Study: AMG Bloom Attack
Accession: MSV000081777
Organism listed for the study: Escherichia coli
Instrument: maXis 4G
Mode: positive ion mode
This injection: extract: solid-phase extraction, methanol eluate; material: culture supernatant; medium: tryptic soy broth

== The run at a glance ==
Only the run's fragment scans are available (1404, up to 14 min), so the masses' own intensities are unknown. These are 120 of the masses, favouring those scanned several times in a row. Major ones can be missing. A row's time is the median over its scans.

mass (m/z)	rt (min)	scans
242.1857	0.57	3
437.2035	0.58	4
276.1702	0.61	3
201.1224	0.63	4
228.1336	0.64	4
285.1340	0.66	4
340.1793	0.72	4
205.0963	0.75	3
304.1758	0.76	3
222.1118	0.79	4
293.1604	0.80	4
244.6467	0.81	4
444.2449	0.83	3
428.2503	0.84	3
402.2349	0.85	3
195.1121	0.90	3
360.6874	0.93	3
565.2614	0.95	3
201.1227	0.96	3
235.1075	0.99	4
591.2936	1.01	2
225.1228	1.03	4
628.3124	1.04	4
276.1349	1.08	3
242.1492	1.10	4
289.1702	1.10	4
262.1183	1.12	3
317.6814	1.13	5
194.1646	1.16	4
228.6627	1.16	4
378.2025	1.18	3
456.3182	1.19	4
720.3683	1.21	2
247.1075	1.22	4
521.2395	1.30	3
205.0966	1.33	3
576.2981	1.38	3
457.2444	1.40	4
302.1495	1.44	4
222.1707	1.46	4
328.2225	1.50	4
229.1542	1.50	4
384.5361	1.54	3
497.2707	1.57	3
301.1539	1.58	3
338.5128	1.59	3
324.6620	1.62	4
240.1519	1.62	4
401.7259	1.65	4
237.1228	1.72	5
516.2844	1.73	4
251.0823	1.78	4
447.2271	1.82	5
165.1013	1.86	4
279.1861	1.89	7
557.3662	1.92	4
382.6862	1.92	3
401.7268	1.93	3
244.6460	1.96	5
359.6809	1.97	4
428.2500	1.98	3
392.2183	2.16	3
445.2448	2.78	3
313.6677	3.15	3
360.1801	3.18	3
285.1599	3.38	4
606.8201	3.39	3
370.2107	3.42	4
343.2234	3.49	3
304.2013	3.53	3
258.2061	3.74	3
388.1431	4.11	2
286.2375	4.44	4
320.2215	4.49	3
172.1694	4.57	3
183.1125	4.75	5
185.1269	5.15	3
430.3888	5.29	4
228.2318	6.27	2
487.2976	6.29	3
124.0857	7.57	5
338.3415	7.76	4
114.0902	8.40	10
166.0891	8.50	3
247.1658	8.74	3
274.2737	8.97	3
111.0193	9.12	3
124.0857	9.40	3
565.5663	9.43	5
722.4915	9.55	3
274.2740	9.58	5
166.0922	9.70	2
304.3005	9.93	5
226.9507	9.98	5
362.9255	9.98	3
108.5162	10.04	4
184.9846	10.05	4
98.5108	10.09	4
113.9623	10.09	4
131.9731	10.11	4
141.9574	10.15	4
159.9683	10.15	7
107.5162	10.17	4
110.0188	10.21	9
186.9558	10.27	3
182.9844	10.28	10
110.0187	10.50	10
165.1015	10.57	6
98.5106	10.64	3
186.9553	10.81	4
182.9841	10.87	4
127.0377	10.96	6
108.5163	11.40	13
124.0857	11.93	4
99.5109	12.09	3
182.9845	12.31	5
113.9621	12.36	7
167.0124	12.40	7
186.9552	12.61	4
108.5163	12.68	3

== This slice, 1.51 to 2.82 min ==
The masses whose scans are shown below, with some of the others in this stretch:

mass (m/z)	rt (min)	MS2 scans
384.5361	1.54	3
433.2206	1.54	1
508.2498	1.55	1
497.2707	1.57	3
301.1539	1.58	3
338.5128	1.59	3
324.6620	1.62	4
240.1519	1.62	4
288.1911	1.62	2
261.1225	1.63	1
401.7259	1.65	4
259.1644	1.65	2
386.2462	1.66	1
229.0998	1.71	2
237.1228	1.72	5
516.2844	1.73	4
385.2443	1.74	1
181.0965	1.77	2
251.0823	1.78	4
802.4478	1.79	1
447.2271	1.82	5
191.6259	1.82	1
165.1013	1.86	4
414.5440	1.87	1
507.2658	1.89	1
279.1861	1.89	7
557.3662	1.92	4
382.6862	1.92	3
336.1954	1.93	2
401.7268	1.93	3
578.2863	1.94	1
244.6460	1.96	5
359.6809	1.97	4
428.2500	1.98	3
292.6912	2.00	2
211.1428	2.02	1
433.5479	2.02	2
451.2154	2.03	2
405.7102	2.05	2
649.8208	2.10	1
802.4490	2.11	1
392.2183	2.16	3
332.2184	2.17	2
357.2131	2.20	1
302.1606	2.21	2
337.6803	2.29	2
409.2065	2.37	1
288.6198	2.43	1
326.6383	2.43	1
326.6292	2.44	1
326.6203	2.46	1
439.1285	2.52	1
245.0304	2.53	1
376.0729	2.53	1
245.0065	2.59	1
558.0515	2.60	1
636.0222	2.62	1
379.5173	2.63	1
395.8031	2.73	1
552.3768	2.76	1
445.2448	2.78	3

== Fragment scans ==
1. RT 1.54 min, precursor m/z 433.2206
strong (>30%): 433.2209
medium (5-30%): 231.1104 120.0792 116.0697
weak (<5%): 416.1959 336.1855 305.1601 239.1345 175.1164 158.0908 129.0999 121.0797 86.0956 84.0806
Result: Ion formula probably C20H29N6O5+. This scan alone may not settle the call. Confidence 0.67.
Ranked candidates for C20H28N6O5 [M+H]+: 0.24 PyroGlu-Phe-Arg, NC(N)=NCCCC(NC(=O)C(Cc1ccccc1)NC(=O)C1CCC(=O)N1)C(=O)O; 0.76 not listed
Peaks: m/z 84.0806 C5H10N+; m/z 86.0956 C5H12N+; m/z 116.0697 C5H10NO2+; m/z 120.0792 C8H10N+; m/z 239.1345 C7H19N4O5+; m/z 305.1601 C15H21N4O3+; m/z 416.1959 C20H26N5O5+ (loss of NH3); m/z 433.2209 C20H29N6O5+ (precursor)

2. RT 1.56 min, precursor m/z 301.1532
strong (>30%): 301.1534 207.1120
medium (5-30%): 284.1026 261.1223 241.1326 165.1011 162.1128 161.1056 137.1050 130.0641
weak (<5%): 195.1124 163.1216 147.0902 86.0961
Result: Likely formula C17H20N2O3 ([M+H]+, ion C17H21N2O3+). This scan alone may not settle the call. Confidence 0.76.
Peaks: m/z 86.0961 C5H12N+; m/z 130.0641 C9H8N+; m/z 147.0902 C9H11N2+; m/z 161.1056 C10H13N2+; m/z 162.1128 C7H16NO3+; m/z 163.1216 C10H15N2+; m/z 165.1011 C9H13N2O+; m/z 195.1124 C10H15N2O2+; m/z 207.1120 C11H15N2O2+ (loss of C6H6O); m/z 241.1326 C15H17N2O+ (loss of C2H4O2); m/z 261.1223 C14H17N2O3+ (loss of C3H4); m/z 301.1534 C17H21N2O3+ (precursor)

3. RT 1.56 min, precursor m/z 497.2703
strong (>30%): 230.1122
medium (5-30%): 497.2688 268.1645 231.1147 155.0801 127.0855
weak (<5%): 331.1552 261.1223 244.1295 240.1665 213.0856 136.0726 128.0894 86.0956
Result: [M+H]+ of C22H36N6O7; a weak lead is CCC(C)C(NC(=O)C1CCCN1C(=O)CN)C(=O)N1CCCC1C(=O)NC(CC(N)=O)C(=O)O or something close to it. Confidence 0.52. Likely class: Polypeptides.
Peaks: m/z 127.0855 C6H11N2O+; m/z 155.0801 C7H11N2O2+; m/z 230.1122 C9H16N3O4+; m/z 261.1223 C14H17N2O3+; m/z 268.1645 C13H22N3O3+; m/z 497.2688 C22H37N6O7+ (precursor)

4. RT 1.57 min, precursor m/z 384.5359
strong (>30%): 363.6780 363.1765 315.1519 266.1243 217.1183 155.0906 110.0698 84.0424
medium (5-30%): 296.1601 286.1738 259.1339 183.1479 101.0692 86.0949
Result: Low-mass fragments fit 101.0692 C4H9N2O+, 86.0949 C5H12N+. Commonly read as 86.0949 (leucine or isoleucine immonium), though other structures fit. No formula scored well. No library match.

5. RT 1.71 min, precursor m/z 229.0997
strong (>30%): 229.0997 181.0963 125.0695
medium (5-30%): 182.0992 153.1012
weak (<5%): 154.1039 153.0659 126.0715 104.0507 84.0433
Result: [M+H]+ of C10H16N2O2S; a weak lead is cyclo(methionylpropyl), CSCCC1NC(=O)C2CCCN2C1=O or something close to it. Confidence 0.60.
Peaks: m/z 125.0695 C6H9N2O+; m/z 153.1012 C8H13N2O+ (loss of C2H4OS); m/z 181.0963 C9H13N2O2+ (loss of CH4S); m/z 229.0997 C10H17N2O2S+ (precursor)

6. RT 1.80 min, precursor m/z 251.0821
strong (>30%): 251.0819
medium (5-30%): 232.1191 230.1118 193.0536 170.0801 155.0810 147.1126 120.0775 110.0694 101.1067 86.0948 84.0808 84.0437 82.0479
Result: Elutes with scan 5, and the two masses fit one molecule, C10H16N2O2S, as [M+H]+ there and [M+Na]+ here. That would make the ion C10H16N2NaO2S+.
Peaks: m/z 84.0437 C4H6NO+; m/z 84.0808 C5H10N+; m/z 86.0948 C5H12N+; m/z 101.1067 C5H13N2+; m/z 120.0775 C6H11NNa+; m/z 155.0810 C7H11N2O2+ (loss of C3H5NaS); m/z 251.0819 C10H16N2NaO2S+ (precursor)

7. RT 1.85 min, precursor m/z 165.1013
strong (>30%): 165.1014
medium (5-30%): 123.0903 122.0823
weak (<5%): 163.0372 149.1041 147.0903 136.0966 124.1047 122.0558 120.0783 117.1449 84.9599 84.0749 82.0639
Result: Likely formula C9H12N2O ([M+H]+, ion C9H13N2O+). This scan alone may not settle the call. Confidence 0.75.
Peaks: m/z 82.0639 C5H8N+ (loss of C4H5NO); m/z 123.0903 C7H11N2+ (loss of C2H2O); m/z 147.0903 C9H11N2+ (loss of H2O); m/z 165.1014 C9H13N2O+ (precursor)

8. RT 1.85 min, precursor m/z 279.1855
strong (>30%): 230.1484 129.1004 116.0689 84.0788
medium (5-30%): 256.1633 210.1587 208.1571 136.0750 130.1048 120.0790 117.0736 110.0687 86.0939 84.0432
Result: Low-mass fragments fit 116.0689 C5H10NO2+. No formula scored well. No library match.

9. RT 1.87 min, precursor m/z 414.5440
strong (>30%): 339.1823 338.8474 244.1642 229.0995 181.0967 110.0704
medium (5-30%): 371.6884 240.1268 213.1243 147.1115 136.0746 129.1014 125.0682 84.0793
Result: Low-mass fragments fit 147.1115 C6H15N2O2+, 84.0793 C5H10N+. Commonly read as 84.0793 (lysine or pipecolate immonium), though other structures fit. No formula scored well. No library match.

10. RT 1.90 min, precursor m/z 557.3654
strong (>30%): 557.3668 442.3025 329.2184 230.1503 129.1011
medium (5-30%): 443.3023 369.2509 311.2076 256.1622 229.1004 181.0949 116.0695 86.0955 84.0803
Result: [M+H]+ of C26H48N6O7; a weak lead is CCC(C)C(NC(=O)C(NC(=O)C(CCCCN)NC(=O)C(N)C(C)O)C(C)C)C(=O)N1CCCC1C(=O)O or something close to it. Confidence 0.51.
Ranked candidates for C26H48N6O7 [M+H]+: 0.16 CCC(C)C(NC(=O)C(NC(=O)C(CCCCN)NC(=O)C(N)C(C)O)C(C)C)C(=O)N1CCCC1C(=O)O; 0.84 not listed
Peaks: m/z 84.0803 C5H10N+; m/z 86.0955 C5H12N+; m/z 116.0695 C5H10NO2+; m/z 129.1011 C6H13N2O+; m/z 230.1503 C10H20N3O3+; m/z 256.1622 C7H22N5O5+; m/z 329.2184 C15H29N4O4+; m/z 442.3025 C21H40N5O5+; m/z 557.3668 C26H49N6O7+ (precursor)

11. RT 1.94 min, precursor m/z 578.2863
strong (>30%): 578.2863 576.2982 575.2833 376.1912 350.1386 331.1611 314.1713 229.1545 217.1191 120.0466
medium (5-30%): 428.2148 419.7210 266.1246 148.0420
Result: Likely formula C24H43N5O9S ([M+H]+, ion C24H44N5O9S+). Confidence 0.84.
Ranked candidates for C24H43N5O9S [M+H]+: 0.07 CC(C)CC(NC(=O)C1CCCN1C(=O)C(CCS(C)=O)NC(=O)C(NC(=O)C(N)C(C)O)C(C)O)C(=O)O (in silico); 0.03 CCC(C)C(NC(=O)C1CCCN1C(=O)C(CCS(C)=O)NC(=O)C(NC(=O)C(N)C(C)O)C(C)O)C(=O)O (in silico); 0.90 not listed
Peaks: m/z 120.0466 C4H10NOS+; m/z 148.0420 C5H10NO2S+; m/z 217.1191 C9H17N2O4+; m/z 229.1545 C11H21N2O3+; m/z 350.1386 C13H24N3O6S+; m/z 578.2863 C24H44N5O9S+ (precursor)

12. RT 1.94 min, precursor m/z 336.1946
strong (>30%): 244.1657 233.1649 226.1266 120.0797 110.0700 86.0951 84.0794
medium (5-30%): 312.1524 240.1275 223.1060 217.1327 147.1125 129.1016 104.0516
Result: [M+H]+ of C17H25N3O4; a weak lead is Leu-Phe-Gly, CC(C)CC(N)C(=O)NC(Cc1ccccc1)C(=O)NCC(=O)O or something close to it. Confidence 0.52. Likely class: Polypeptides. This scan alone may not settle the call.
Ranked candidates for C17H25N3O4 [M+H]+: 0.31 Leu-Phe-Gly, CC(C)CC(N)C(=O)NC(Cc1ccccc1)C(=O)NCC(=O)O; 0.05 Ile-Phe-Gly, CCC(C)C(N)C(=O)NC(Cc1ccccc1)C(=O)NCC(=O)O; 0.64 not listed
Peaks: m/z 84.0794 C5H10N+; m/z 86.0951 C5H12N+; m/z 110.0700 C5H8N3+; m/z 120.0797 C8H10N+; m/z 129.1016 C6H13N2O+; m/z 147.1125 C6H15N2O2+; m/z 217.1327 C13H17N2O+; m/z 223.1060 C11H15N2O3+; m/z 233.1649 C14H21N2O+; m/z 244.1657 C11H22N3O3+ (loss of C6H4O)

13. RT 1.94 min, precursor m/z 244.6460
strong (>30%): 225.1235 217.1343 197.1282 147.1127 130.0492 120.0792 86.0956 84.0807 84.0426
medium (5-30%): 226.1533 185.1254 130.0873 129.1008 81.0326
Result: No formula scored well. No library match.

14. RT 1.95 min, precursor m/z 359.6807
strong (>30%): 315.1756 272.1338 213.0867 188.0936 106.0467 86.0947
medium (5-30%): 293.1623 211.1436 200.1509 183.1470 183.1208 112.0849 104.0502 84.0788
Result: Low-mass fragments fit 86.0947 C5H12N+. Commonly read as 86.0947 (leucine or isoleucine immonium), though other structures fit. No formula scored well. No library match.

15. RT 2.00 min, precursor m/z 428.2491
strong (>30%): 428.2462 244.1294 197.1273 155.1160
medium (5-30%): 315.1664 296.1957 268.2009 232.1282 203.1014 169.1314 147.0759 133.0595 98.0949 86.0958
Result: Likely formula C19H33N5O6 ([M+H]+, ion C19H34N5O6+). Confidence 0.80.
Peaks: m/z 86.0958 C5H12N+; m/z 98.0949 C6H12N+; m/z 133.0595 C4H9N2O3+; m/z 147.0759 C5H11N2O3+; m/z 197.1273 C10H17N2O2+; m/z 203.1014 C8H15N2O4+; m/z 232.1282 C9H18N3O4+; m/z 244.1294 C10H18N3O4+; m/z 268.2009 C14H26N3O2+; m/z 296.1957 C15H26N3O3+; m/z 428.2462 C19H34N5O6+ (precursor)

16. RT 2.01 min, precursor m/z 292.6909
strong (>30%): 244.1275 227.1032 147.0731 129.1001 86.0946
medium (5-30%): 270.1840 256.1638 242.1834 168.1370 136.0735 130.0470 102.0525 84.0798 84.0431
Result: Low-mass fragments fit 86.0946 C5H12N+, 84.0798 C5H10N+. Commonly read as 86.0946 (leucine or isoleucine immonium), 84.0798 (lysine or pipecolate immonium), though other structures fit. No formula scored well. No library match.

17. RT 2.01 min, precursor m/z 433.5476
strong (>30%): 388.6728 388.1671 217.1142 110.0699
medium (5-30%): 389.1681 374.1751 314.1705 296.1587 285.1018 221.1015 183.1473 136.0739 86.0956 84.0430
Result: Low-mass fragments fit 86.0956 C5H12N+. Commonly read as 86.0956 (leucine or isoleucine immonium), though other structures fit. No formula scored well. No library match.

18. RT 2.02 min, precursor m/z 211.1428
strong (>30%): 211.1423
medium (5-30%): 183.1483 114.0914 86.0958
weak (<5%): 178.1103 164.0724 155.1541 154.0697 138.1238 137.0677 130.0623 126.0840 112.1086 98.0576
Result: [M+H]+ of C11H18N2O2; a weak lead is Cyclo(proline-leucine), CC(C)CC1NC(=O)C2CCCN2C1=O or something close to it.

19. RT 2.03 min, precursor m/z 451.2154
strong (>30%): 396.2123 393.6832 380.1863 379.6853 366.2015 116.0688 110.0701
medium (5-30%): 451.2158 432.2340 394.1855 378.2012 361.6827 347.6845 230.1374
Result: Low-mass fragments fit 116.0688 C5H10NO2+. No formula scored well. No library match.

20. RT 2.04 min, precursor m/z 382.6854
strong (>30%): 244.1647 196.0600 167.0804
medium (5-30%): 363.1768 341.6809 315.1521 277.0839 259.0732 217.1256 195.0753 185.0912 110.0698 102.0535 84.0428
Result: Low-mass fragments fit 102.0535 C4H8NO2+. No formula scored well. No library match.

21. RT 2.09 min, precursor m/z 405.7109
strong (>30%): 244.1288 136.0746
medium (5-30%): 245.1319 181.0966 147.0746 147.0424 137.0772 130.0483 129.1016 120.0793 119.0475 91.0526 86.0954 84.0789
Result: Low-mass fragments fit 147.0746 C5H11N2O3+, 86.0954 C5H12N+, 84.0789 C5H10N+. No formula scored well. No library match.

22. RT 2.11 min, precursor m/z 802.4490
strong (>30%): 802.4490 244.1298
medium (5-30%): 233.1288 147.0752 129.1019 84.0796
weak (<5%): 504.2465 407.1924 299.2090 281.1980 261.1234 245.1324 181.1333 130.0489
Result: [M+H]+ of C38H59N9O10; a weak lead is CC(NC(=O)C(N)CCCCN)C(=O)NC(C(=O)N1CCCC1C(=O)NC(Cc1ccc(O)cc1)C(=O)N1CCCC1C(=O)NC(CCC(N)=O)C(=O)O)C(C)C or something close to it. Confidence 0.56. Likely class: Carboxylic acids and derivatives.
Peaks: m/z 84.0796 C5H10N+; m/z 129.1019 C6H13N2O+; m/z 130.0489 C5H8NO3+; m/z 147.0752 C5H11N2O3+; m/z 181.1333 C10H17N2O+; m/z 233.1288 C13H17N2O2+; m/z 802.4490 C38H60N9O10+ (precursor)

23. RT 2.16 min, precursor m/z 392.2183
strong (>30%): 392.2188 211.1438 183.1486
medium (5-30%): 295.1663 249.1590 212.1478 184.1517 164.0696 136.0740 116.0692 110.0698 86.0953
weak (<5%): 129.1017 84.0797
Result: [M+H]+ of C20H29N3O5; a weak lead is Pro-Leu-Tyr, CC(C)CC(NC(=O)C1CCCN1)C(=O)NC(Cc1ccc(O)cc1)C(=O)O or something close to it. Confidence 0.51.
Ranked candidates for C20H29N3O5 [M+H]+: 0.14 Pro-Leu-Tyr, CC(C)CC(NC(=O)C1CCCN1)C(=O)NC(Cc1ccc(O)cc1)C(=O)O; 0.07 Pro-Ile-Tyr, CCC(C)C(NC(=O)C1CCCN1)C(=O)NC(Cc1ccc(O)cc1)C(=O)O; 0.79 not listed
Peaks: m/z 84.0797 C5H10N+; m/z 86.0953 C5H12N+; m/z 110.0698 C5H8N3+; m/z 116.0692 C5H10NO2+; m/z 129.1017 C6H13N2O+; m/z 136.0740 C8H10NO+; m/z 164.0696 C9H10NO2+; m/z 183.1486 C10H19N2O+; m/z 211.1438 C11H19N2O2+; m/z 249.1590 C14H21N2O2+; m/z 295.1663 C15H23N2O4+ (loss of C5H7NO); m/z 392.2188 C20H30N3O5+ (precursor)

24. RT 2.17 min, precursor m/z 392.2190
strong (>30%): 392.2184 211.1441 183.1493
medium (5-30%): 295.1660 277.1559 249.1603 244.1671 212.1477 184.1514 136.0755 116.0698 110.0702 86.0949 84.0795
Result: [M+H]+ of C20H29N3O5; a weak lead is Pro-Leu-Tyr, CC(C)CC(NC(=O)C1CCCN1)C(=O)NC(Cc1ccc(O)cc1)C(=O)O or something close to it. Confidence 0.51.
Ranked candidates for C20H29N3O5 [M+H]+: 0.14 Pro-Leu-Tyr, CC(C)CC(NC(=O)C1CCCN1)C(=O)NC(Cc1ccc(O)cc1)C(=O)O; 0.07 Pro-Ile-Tyr, CCC(C)C(NC(=O)C1CCCN1)C(=O)NC(Cc1ccc(O)cc1)C(=O)O; 0.79 not listed
Peaks: m/z 84.0795 C5H10N+; m/z 86.0949 C5H12N+; m/z 110.0702 C5H8N3+; m/z 116.0698 C5H10NO2+; m/z 136.0755 C8H10NO+; m/z 183.1493 C10H19N2O+; m/z 211.1441 C11H19N2O2+; m/z 249.1603 C14H21N2O2+; m/z 277.1559 C15H21N2O3+; m/z 295.1660 C15H23N2O4+ (loss of C5H7NO); m/z 392.2184 C20H30N3O5+ (precursor)

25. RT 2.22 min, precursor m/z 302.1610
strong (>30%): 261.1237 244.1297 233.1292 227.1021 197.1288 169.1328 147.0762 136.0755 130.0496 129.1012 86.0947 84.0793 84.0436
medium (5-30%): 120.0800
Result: Low-mass fragments fit 86.0947 C5H12N+, 84.0793 C5H10N+. Commonly read as 86.0947 (leucine or isoleucine immonium), 84.0793 (lysine or pipecolate immonium), though other structures fit. No formula scored well. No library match.

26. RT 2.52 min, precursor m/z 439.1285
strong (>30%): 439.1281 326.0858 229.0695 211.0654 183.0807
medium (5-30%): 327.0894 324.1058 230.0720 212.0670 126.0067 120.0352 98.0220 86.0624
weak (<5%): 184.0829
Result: Ranked ion formulas (unconfirmed): C21H24N2NaO5S+ 0.20; C18H23N4O7S+ 0.08. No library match.

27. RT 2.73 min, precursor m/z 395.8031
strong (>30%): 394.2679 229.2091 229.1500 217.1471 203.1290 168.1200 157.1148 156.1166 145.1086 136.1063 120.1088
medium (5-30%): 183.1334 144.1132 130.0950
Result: No formula scored well. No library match.

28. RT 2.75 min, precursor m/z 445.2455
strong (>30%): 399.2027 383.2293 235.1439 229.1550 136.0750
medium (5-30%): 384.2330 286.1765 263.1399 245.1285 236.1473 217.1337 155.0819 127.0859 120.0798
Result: Neutral losses: C2H6O to 399.2027. Ranked ion formulas (unconfirmed): C23H33N4O5+ 0.11. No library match.

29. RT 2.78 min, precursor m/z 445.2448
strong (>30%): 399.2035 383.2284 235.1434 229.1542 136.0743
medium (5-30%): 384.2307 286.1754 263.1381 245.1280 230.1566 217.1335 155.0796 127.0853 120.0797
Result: Neutral losses: C2H6O to 399.2035. Ranked ion formulas (unconfirmed): C23H33N4O5+ 0.09. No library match.

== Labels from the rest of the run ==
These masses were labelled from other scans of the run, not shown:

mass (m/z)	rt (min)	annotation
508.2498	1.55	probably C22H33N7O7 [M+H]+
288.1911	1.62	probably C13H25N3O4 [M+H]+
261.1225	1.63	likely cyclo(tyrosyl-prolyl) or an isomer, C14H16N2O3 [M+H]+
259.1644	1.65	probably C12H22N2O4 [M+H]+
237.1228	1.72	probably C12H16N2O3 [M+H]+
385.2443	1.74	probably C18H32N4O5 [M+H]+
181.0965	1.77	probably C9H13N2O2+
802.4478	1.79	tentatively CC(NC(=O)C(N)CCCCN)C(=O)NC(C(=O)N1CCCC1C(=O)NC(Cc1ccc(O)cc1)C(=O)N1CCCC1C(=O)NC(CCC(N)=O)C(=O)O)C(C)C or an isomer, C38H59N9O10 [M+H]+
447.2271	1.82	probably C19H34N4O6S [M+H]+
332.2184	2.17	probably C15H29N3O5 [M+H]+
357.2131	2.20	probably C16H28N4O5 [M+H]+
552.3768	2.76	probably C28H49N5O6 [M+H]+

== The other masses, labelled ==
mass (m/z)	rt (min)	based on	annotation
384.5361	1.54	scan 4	unassigned
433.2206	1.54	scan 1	tentatively C20H29N6O5+
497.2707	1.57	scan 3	tentatively CCC(C)C(NC(=O)C1CCCN1C(=O)CN)C(=O)N1CCCC1C(=O)NC(CC(N)=O)C(=O)O or an isomer, C22H36N6O7 [M+H]+
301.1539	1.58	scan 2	probably C17H20N2O3 [M+H]+
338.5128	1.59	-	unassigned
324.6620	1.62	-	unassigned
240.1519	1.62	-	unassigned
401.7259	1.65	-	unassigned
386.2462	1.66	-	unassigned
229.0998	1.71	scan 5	tentatively cyclo(methionylpropyl) or an isomer, C10H16N2O2S [M+H]+
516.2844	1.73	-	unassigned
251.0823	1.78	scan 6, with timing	probably [M+Na]+ of the molecule that gives 229.0998 (tentatively cyclo(methionylpropyl) or an isomer)
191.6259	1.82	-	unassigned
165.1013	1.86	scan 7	probably C9H12N2O [M+H]+
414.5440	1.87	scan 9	unassigned
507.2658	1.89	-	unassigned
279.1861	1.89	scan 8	unassigned
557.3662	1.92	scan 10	tentatively CCC(C)C(NC(=O)C(NC(=O)C(CCCCN)NC(=O)C(N)C(C)O)C(C)C)C(=O)N1CCCC1C(=O)O or an isomer, C26H48N6O7 [M+H]+
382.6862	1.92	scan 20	unassigned
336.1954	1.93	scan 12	tentatively Leu-Phe-Gly or an isomer, C17H25N3O4 [M+H]+
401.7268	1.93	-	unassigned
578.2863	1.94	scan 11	probably C24H43N5O9S [M+H]+
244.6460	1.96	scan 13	unassigned
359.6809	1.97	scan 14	unassigned
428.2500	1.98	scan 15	probably C19H33N5O6 [M+H]+
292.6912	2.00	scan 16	unassigned
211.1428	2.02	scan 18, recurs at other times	tentatively Cyclo(proline-leucine) or an isomer, C11H18N2O2 [M+H]+ (perhaps background, or a peak's tail)
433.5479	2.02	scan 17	unassigned
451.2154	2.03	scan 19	unassigned
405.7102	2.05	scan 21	unassigned
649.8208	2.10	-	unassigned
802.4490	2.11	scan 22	tentatively CC(NC(=O)C(N)CCCCN)C(=O)NC(C(=O)N1CCCC1C(=O)NC(Cc1ccc(O)cc1)C(=O)N1CCCC1C(=O)NC(CCC(N)=O)C(=O)O)C(C)C or an isomer, C38H59N9O10 [M+H]+
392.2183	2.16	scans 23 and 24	tentatively Pro-Leu-Tyr or an isomer, C20H29N3O5 [M+H]+
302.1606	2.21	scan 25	unassigned
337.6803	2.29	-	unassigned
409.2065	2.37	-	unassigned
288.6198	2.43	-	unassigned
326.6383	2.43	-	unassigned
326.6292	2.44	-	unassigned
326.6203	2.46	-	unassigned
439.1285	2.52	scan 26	unassigned
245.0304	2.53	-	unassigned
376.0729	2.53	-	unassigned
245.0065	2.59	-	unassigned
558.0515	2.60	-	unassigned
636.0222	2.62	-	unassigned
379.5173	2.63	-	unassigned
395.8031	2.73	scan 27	unassigned
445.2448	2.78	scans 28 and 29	unassigned

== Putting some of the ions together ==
- At 1.71 min, 2 masses probably come from one molecule, tentatively cyclo(methionylpropyl) or an isomer (C10H16N2O2S): 229.0998 [M+H]+ and 251.0823 [M+Na]+.